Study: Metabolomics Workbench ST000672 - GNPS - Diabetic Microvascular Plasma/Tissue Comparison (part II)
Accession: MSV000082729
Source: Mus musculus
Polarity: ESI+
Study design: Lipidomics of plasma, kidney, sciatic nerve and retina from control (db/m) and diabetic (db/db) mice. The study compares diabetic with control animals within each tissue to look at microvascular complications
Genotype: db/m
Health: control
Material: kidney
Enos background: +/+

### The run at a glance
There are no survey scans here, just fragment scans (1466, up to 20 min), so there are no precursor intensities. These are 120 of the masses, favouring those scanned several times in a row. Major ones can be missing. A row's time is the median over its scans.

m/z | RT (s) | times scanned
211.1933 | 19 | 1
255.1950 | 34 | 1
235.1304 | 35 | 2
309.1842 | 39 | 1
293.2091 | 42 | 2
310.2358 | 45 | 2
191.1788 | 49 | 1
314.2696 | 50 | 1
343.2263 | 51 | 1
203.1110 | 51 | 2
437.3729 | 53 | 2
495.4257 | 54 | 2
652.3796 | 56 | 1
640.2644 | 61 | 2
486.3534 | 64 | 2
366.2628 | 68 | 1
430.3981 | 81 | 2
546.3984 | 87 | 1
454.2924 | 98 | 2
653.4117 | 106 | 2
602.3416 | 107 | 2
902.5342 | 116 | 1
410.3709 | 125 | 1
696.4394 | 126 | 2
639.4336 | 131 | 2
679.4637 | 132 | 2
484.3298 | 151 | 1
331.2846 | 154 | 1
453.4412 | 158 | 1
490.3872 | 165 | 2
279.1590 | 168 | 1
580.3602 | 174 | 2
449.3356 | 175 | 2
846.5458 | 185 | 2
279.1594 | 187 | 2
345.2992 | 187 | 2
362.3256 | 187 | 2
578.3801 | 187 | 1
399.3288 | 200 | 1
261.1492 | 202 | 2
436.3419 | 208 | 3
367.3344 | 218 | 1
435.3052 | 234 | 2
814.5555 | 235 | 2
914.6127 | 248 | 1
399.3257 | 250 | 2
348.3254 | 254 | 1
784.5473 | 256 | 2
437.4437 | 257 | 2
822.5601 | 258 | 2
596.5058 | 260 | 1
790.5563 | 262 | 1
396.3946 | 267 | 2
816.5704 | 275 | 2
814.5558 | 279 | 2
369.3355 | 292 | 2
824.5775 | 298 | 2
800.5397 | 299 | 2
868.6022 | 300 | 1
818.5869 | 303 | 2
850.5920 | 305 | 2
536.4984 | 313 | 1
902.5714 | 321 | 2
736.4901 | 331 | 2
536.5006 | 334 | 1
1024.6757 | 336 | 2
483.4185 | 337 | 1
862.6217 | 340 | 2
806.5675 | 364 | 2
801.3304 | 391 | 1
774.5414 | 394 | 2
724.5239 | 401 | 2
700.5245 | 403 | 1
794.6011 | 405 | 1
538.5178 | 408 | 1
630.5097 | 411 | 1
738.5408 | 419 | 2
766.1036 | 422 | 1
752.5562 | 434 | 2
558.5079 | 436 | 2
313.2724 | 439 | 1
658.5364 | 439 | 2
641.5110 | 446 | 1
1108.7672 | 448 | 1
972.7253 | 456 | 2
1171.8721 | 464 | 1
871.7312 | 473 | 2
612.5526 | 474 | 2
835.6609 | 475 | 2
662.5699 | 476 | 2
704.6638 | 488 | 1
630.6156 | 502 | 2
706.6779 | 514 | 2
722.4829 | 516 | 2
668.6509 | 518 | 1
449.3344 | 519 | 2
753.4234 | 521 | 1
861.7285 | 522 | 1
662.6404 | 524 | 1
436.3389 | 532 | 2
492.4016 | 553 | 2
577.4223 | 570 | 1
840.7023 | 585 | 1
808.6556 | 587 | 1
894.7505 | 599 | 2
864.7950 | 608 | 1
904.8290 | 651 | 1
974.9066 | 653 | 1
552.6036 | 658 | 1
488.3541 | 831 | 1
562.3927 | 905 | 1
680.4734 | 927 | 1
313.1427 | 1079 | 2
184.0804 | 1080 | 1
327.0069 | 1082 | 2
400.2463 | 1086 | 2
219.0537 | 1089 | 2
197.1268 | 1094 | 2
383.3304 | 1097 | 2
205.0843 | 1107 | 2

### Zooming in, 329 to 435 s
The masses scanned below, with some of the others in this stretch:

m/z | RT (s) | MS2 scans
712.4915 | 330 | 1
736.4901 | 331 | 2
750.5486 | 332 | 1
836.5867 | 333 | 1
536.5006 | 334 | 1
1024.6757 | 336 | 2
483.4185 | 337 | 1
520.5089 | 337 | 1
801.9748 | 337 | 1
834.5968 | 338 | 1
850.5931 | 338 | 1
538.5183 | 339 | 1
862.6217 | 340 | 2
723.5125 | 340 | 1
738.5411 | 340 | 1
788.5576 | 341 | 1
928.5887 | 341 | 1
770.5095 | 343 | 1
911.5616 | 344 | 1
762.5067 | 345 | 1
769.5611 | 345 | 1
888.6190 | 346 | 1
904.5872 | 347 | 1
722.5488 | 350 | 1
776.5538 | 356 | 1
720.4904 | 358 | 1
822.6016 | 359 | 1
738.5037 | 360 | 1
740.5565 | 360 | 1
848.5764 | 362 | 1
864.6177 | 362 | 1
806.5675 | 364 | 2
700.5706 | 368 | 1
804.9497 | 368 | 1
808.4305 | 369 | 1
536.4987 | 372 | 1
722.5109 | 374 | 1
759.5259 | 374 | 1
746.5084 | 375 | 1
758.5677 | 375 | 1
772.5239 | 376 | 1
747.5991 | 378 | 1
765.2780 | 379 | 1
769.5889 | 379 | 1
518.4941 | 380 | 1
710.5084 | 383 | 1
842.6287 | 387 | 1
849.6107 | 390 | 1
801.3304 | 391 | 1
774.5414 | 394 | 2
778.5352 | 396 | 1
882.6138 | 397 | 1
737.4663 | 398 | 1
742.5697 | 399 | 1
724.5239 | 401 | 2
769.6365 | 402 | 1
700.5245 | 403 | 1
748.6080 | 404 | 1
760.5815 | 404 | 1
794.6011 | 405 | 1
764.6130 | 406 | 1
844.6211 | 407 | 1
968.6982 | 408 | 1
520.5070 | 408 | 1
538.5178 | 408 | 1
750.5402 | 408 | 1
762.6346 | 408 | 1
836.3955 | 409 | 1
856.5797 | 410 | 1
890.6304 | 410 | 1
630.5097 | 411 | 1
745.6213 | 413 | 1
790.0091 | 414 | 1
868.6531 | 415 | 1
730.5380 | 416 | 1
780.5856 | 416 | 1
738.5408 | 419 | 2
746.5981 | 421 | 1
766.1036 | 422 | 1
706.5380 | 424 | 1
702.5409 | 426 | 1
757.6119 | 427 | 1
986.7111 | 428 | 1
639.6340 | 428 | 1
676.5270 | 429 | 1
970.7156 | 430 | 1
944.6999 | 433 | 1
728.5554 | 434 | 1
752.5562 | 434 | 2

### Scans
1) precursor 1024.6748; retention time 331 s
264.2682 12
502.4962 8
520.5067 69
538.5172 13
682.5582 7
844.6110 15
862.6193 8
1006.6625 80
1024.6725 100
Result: C52H98NO18+; most likely C52H97NO18 as [M+H]+. No structure assigned. Confidence 0.99. Likely class: Sphingolipids.
Peak assignments: m/z 1024.6725 C52H98NO18+ precursor; m/z 1006.6625 C52H96NO17+ (loss of H2O); m/z 844.6110 C46H86NO12+; m/z 682.5582 C40H76NO7+; m/z 502.4962 C34H64NO+; m/z 264.2682 C18H34N+
Candidates for C52H97NO18 [M+H]+, with the chance of each: CCCCCCCCCCCCCC=CC(O)C(COC1OC(CO)C(OC2OC(CO)C(OC3OC(CO)C(O)C(O)C3O)C(O)C2O)C(O)C1O)NC(=O)CCCCCCCCCCCCCCC: 27%; iGb3Cer d18:1/16:0, CCCCCCCCCCCCCC=CC(O)C(COC1OC(CO)C(OC2OC(CO)C(O)C(OC3OC(CO)C(O)C(O)C3O)C2O)C(O)C1O)NC(=O)CCCCCCCCCCCCCCC: 7%; CCCCCCCCCCCCCC=CC(O)C(COC1OC(COC2OC(COC3OC(CO)C(O)C(O)C3O)C(O)C(O)C2O)C(O)C(O)C1O)NC(=O)CCCCCCCCCCCCCCC: 4%; none of these: 62%

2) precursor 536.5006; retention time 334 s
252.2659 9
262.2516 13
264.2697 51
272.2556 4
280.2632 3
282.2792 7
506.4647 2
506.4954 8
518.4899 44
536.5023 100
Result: Level 3: Cer 18:1;O2/16:1 | C34H65NO3 | [M+H]+.
Peak assignments: m/z 536.5023 C34H66NO3+ precursor; m/z 518.4899 C34H64NO2+ (loss of H2O); m/z 506.4954 C33H64NO2+ (loss of CH2O); m/z 282.2792 C18H36NO+; m/z 280.2632 C18H34NO+; m/z 264.2697 C18H34N+; m/z 262.2516 C18H32N+

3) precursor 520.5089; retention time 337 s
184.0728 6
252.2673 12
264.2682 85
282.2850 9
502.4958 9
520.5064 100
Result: Ion formula C34H66NO2+; adduct and structure open. Confidence 1.00. Likely class: Sphingolipids.
Peak assignments: m/z 520.5064 C34H66NO2+ precursor; m/z 502.4958 C34H64NO+ (loss of H2O); m/z 264.2682 C18H34N+; m/z 252.2673 C17H34N+

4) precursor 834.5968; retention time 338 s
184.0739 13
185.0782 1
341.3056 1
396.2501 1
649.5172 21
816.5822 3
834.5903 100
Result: Fragments are those of a phosphatidylcholine. Mass fits PC 40:6, C48H84NO8P, as [M+H]+.
Peak assignments: m/z 396.2501 C18H39NO6P+; m/z 341.3056 C21H41O3+

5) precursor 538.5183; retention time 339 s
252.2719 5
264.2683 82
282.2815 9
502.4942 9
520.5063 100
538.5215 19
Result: Fragments are those of a ceramide. Mass fits Cer 18:1;O2/16:0, C34H67NO3, as [M+H]+.
Peak assignments: m/z 538.5215 C34H68NO3+ precursor; m/z 520.5063 C34H66NO2+ (loss of H2O); m/z 282.2815 C18H36NO+; m/z 264.2683 C18H34N+

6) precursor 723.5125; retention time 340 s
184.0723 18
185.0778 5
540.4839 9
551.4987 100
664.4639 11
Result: Tentative composition C38H76O10P+.

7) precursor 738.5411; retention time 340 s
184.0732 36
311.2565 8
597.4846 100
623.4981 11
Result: C42H77NO7P+; most likely C42H76NO7P as [M+H]+. No structure assigned. Confidence 0.79.
Peak assignments: m/z 311.2565 C19H35O3+

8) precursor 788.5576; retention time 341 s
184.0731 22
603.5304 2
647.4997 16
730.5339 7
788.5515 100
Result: ether phosphatidylcholine; PC O-38:8; C46H78NO7P; [M+H]+.

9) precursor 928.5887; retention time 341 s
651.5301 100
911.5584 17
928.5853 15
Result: A weak lead: PI 40:6, C49H83O13P, [M+NH4]+. Confidence 0.58.
Peak assignments: m/z 928.5853 C49H87NO13P+ precursor; m/z 911.5584 C49H84O13P+ (loss of NH3)

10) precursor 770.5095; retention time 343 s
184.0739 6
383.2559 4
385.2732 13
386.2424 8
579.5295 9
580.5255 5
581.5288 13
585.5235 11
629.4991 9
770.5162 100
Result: Tentative composition C45H73NO7P+. A better scan would help confirm this. Confidence 0.66.
Peak assignments: m/z 770.5162 C45H73NO7P+ precursor; m/z 585.5235 C39H69O3+; m/z 581.5288 C40H69O2+

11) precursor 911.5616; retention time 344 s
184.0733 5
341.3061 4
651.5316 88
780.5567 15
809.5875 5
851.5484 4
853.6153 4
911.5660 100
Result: Elutes with scan 9, and together they fit one molecule, C49H83O13P, as [M+NH4]+ there and [M+H]+ here. The ion is then C49H84O13P+.
Peak assignments: m/z 911.5660 C49H84O13P+ precursor; m/z 341.3061 C21H41O3+

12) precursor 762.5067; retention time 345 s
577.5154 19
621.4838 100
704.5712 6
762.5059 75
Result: PE 38:7, C43H72NO8P, [M+H]+; phosphatidylethanolamine by its class-specific fragments.

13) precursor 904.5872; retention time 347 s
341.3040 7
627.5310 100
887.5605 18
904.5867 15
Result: C47H87NO13P+; most likely C47H83O13P as [M+NH4]+. No structure assigned. Confidence 0.99. Likely class: Glycerophospholipids.
Peak assignments: m/z 904.5867 C47H87NO13P+ precursor; m/z 887.5605 C47H84O13P+ (loss of NH3); m/z 341.3040 C21H41O3+

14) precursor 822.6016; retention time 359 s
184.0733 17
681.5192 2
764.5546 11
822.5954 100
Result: Tentative composition C47H85NO8P+.
Peak assignments: m/z 822.5954 C47H85NO8P+ precursor; m/z 764.5546 C44H79NO7P+ (loss of C3H6O); m/z 681.5192 C40H74O6P+

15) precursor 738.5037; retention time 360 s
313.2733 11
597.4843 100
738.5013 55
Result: Ion formula C41H73NO8P+; adduct and structure open.

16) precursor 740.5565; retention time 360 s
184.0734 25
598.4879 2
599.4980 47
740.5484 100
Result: ether phosphatidylcholine; PC O-34:4; C42H78NO7P; [M+H]+.

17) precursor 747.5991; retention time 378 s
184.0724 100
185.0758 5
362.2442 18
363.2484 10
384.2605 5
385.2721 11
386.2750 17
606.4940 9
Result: A weak lead: SM 36:1;O3, C41H83N2O7P, [M+H]+. Confidence 0.64.
Peak assignments: m/z 362.2442 C18H37NO4P+

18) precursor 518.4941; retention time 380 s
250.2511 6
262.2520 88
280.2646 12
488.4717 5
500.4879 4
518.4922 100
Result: C34H64NO2+; most likely C34H65NO3 as [M+H-H2O]+. No structure assigned. Confidence 0.97.
Peak assignments: m/z 518.4922 C34H64NO2+ precursor; m/z 280.2646 C18H34NO+; m/z 262.2520 C18H32N+; m/z 250.2511 C17H32N+

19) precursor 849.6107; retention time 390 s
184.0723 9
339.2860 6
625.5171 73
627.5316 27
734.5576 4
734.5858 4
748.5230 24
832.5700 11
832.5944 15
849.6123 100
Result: Tentative composition C49H87NO8P+.

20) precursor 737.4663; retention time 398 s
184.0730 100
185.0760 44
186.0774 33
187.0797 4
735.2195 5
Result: A weak lead: PC 28:3;O3, C36H66NO11P, [M+NH4]+. Confidence 0.59.

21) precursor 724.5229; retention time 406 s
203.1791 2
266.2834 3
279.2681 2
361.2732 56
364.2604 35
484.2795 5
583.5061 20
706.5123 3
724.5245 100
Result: A weak lead: PE O-36:5, C41H74NO7P, [M+H]+. Confidence 0.59.
Peak assignments: m/z 724.5245 C41H75NO7P+ precursor; m/z 706.5123 C41H73NO6P+ (loss of H2O); m/z 583.5061 C39H67O3+; m/z 484.2795 C25H43NO6P+; m/z 364.2604 C18H39NO4P+; m/z 361.2732 C23H37O3+; m/z 279.2681 C19H35O+; m/z 266.2834 C18H36N+; m/z 203.1791 C15H23+

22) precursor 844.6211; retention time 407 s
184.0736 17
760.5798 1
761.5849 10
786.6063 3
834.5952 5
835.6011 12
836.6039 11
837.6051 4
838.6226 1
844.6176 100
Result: Lipid: PC O-42:8 (C50H86NO7P, [M+H]+).
Peak assignments: m/z 844.6176 C50H87NO7P+ precursor; m/z 761.5849 C46H82O6P+ (loss of C4H5NO); m/z 760.5798 C49H79NO3P+

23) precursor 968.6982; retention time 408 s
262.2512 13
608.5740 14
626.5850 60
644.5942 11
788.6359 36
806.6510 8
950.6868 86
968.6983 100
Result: C54H98NO13+; most likely C54H97NO13 as [M+H]+. No structure assigned. Confidence 1.00. Likely class: Sphingolipids.
Peak assignments: m/z 968.6983 C54H98NO13+ precursor; m/z 950.6868 C54H96NO12+ (loss of H2O); m/z 806.6510 C48H88NO8+; m/z 788.6359 C48H86NO7+; m/z 626.5850 C42H76NO2+; m/z 262.2512 C18H32N+

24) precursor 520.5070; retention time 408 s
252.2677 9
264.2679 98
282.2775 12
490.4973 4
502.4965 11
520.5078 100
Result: Ion formula C34H66NO2+; adduct and structure open. Confidence 1.00. Likely class: Sphingolipids.
Peak assignments: m/z 520.5078 C34H66NO2+ precursor; m/z 502.4965 C34H64NO+ (loss of H2O); m/z 490.4973 C33H64NO+ (loss of CH2O); m/z 282.2775 C18H36NO+; m/z 264.2679 C18H34N+; m/z 252.2677 C17H34N+

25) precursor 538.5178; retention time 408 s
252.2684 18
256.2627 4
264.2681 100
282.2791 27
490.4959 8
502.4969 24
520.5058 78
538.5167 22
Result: Cer 18:1;O2/16:0, C34H67NO3, [M+H]+; ceramide by its class-specific fragments. Double-bond positions are not determined.
Peak assignments: m/z 538.5167 C34H68NO3+ precursor; m/z 520.5058 C34H66NO2+ (loss of H2O); m/z 502.4969 C34H64NO+ (loss of 2 H2O); m/z 490.4959 C33H64NO+ (loss of CH4O2); m/z 282.2791 C18H36NO+; m/z 264.2681 C18H34N+; m/z 256.2627 C16H34NO+; m/z 252.2684 C17H34N+

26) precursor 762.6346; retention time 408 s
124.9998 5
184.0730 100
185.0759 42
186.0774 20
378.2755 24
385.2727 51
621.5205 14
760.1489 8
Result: ether phosphatidylcholine; PC O-35:0; C43H88NO7P; [M+H]+.
Peak assignments: m/z 621.5205 C35H74O6P+; m/z 378.2755 C19H41NO4P+; m/z 124.9998 C2H6O4P+

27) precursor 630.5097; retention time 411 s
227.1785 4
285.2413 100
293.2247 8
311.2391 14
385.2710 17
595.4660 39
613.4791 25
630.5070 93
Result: The fragments point to diacylglycerol: DG 14:0_22:6, C39H64O5, [M+NH4]+. Double-bond positions are not determined.
Peak assignments: m/z 630.5070 C39H68NO5+ precursor; m/z 613.4791 C39H65O5+ (loss of NH3); m/z 385.2710 C25H37O3+; m/z 311.2391 C22H31O+; m/z 293.2247 C22H29+; m/z 285.2413 C17H33O3+; m/z 227.1785 C17H23+

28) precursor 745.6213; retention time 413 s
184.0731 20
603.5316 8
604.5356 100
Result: C42H86N2O6P+; most likely C42H85N2O6P as [M+H]+. No structure assigned. Confidence 0.95. Likely class: Sphingolipids.

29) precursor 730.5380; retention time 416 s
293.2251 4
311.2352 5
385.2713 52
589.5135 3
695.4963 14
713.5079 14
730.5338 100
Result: Precursor ion composition C47H72NO5+; no structure assigned.
Peak assignments: m/z 730.5338 C47H72NO5+ precursor; m/z 385.2713 C25H37O3+; m/z 311.2352 C22H31O+; m/z 293.2251 C22H29+

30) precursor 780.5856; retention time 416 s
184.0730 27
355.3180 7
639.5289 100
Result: C45H83NO7P+; most likely C45H82NO7P as [M+H]+. No structure assigned. Confidence 0.73. Likely class: Glycerophospholipids. A better scan would help confirm this.
Peak assignments: m/z 355.3180 C22H43O3+

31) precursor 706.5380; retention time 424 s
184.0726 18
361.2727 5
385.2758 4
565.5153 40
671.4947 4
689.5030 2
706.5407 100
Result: Ion formula C38H77NO8P+; adduct and structure open. Confidence 0.98. Likely class: Glycerophospholipids.
Peak assignments: m/z 706.5407 C38H77NO8P+ precursor; m/z 565.5153 C36H69O4+; m/z 385.2758 C25H37O3+; m/z 361.2727 C23H37O3+

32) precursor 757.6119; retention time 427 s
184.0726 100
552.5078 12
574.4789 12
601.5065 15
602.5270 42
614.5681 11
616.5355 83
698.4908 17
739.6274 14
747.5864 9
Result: [M+H]+ of SM 38:2;O2, C43H85N2O6P. Confidence 0.93.
Peak assignments: m/z 602.5270 C35H73NO4P+; m/z 601.5065 C34H70N2O4P+

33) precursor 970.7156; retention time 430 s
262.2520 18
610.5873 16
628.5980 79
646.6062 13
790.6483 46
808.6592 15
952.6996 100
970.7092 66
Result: Formula only (level 4): C54H99NO13, [M+H]+.
Peak assignments: m/z 970.7092 C54H100NO13+ precursor; m/z 262.2520 C18H32N+

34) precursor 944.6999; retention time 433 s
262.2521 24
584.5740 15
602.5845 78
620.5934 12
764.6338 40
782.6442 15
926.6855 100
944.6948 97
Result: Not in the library, but it fragments like Hex2Cer 42:3;O2 offset by -26.0157 = -C2H2. Ion C52H98NO13+, neutral C52H97NO13. Likely change: C2H2 fewer. The formula is firmer than the structure.
Peak assignments: m/z 944.6948 C52H98NO13+ precursor; m/z 620.5934 C40H78NO3+; m/z 602.5845 C40H76NO2+; m/z 262.2521 C18H32N+

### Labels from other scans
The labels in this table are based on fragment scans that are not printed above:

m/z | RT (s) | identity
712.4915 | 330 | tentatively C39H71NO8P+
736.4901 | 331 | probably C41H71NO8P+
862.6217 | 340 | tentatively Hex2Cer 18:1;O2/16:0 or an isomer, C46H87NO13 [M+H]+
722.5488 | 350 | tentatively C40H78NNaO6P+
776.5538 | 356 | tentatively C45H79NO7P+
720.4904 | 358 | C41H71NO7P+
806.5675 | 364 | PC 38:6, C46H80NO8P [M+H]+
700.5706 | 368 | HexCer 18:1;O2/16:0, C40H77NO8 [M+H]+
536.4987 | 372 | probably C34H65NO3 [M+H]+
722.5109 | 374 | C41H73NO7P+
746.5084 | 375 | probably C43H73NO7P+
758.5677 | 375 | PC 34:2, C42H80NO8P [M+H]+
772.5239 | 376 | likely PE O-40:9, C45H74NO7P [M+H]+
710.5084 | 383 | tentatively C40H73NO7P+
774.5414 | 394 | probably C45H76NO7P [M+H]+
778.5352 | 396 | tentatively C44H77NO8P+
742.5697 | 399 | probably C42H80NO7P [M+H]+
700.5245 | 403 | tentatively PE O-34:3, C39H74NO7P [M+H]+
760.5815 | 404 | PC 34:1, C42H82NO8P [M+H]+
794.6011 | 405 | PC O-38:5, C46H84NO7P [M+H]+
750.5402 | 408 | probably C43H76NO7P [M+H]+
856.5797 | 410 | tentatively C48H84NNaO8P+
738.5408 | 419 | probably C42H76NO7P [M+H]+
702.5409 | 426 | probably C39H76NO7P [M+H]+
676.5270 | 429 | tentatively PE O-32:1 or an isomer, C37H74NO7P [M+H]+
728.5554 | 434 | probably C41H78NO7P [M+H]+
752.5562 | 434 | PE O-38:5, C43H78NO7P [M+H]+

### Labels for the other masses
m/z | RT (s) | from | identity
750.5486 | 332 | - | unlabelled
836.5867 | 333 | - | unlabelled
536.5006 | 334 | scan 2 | Cer 18:1;O2/16:1, C34H65NO3 [M+H]+
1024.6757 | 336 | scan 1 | probably C52H97NO18 [M+H]+
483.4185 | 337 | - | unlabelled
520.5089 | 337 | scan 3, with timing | probably [M+H-H2O]+ of the molecule that gives 538.5183 (Cer 18:1;O2/16:0)
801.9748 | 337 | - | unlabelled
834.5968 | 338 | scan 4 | PC 40:6, C48H84NO8P [M+H]+
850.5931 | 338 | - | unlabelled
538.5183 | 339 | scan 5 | Cer 18:1;O2/16:0, C34H67NO3 [M+H]+
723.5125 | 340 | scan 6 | tentatively C38H76O10P+
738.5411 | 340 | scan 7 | probably C42H76NO7P [M+H]+
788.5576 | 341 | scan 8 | PC O-38:8, C46H78NO7P [M+H]+
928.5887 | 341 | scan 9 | tentatively PI 40:6, C49H83O13P [M+NH4]+
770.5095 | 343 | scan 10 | tentatively C45H73NO7P+
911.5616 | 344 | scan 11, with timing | probably [M+H]+ of the molecule that gives 928.5887 (tentatively PI 40:6)
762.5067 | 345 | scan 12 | PE 38:7, C43H72NO8P [M+H]+
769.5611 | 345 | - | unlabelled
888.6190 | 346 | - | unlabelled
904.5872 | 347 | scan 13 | probably C47H83O13P [M+NH4]+
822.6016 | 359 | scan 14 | tentatively C47H85NO8P+
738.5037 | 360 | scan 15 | probably C41H73NO8P+
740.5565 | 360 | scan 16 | PC O-34:4, C42H78NO7P [M+H]+
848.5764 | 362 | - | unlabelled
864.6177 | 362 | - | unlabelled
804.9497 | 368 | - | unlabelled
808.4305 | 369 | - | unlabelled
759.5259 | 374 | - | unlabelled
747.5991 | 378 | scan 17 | tentatively SM 36:1;O3, C41H83N2O7P [M+H]+
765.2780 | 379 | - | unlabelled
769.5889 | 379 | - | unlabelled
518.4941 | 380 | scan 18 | probably C34H65NO3 [M+H-H2O]+
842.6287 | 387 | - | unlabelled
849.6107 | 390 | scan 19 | perhaps an isotope peak of C49H87NO8P+
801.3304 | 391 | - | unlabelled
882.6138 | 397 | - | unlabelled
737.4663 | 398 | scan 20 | tentatively PC 28:3;O3, C36H66NO11P [M+NH4]+
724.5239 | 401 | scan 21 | tentatively PE O-36:5, C41H74NO7P [M+H]+
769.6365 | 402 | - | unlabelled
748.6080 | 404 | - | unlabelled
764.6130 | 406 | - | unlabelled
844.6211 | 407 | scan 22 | PC O-42:8, C50H86NO7P [M+H]+
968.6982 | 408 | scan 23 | probably C54H97NO13 [M+H]+
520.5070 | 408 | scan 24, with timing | probably [M+H-H2O]+ of the molecule that gives 538.5178 (Cer 18:1;O2/16:0)
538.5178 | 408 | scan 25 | Cer 18:1;O2/16:0, C34H67NO3 [M+H]+
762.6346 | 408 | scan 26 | PC O-35:0, C43H88NO7P [M+H]+
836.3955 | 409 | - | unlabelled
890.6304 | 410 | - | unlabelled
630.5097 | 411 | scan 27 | DG 14:0_22:6, C39H64O5 [M+NH4]+
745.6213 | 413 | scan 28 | probably C42H85N2O6P [M+H]+
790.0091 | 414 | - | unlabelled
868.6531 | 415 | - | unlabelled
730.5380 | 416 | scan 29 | C47H72NO5+
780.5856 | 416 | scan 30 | probably C45H82NO7P [M+H]+
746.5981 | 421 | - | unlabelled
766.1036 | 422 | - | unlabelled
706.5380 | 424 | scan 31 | C38H77NO8P+
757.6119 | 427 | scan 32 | SM 38:2;O2, C43H85N2O6P [M+H]+
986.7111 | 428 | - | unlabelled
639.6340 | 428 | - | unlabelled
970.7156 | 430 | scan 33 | probably C54H99NO13 [M+H]+
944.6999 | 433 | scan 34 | C52H98NO13+

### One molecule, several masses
- At 339 s, 2 masses probably come from one molecule, Cer 18:1;O2/16:0 (C34H67NO3): 538.5183 [M+H]+ and 520.5089 [M+H-H2O]+.
- At 341 s, 2 masses probably come from one molecule, tentatively PI 40:6 (C49H83O13P): 928.5887 [M+NH4]+ and 911.5616 [M+H]+.
- At 408 s, 2 masses probably come from one molecule, Cer 18:1;O2/16:0 (C34H67NO3): 538.5178 [M+H]+ and 520.5070 [M+H-H2O]+.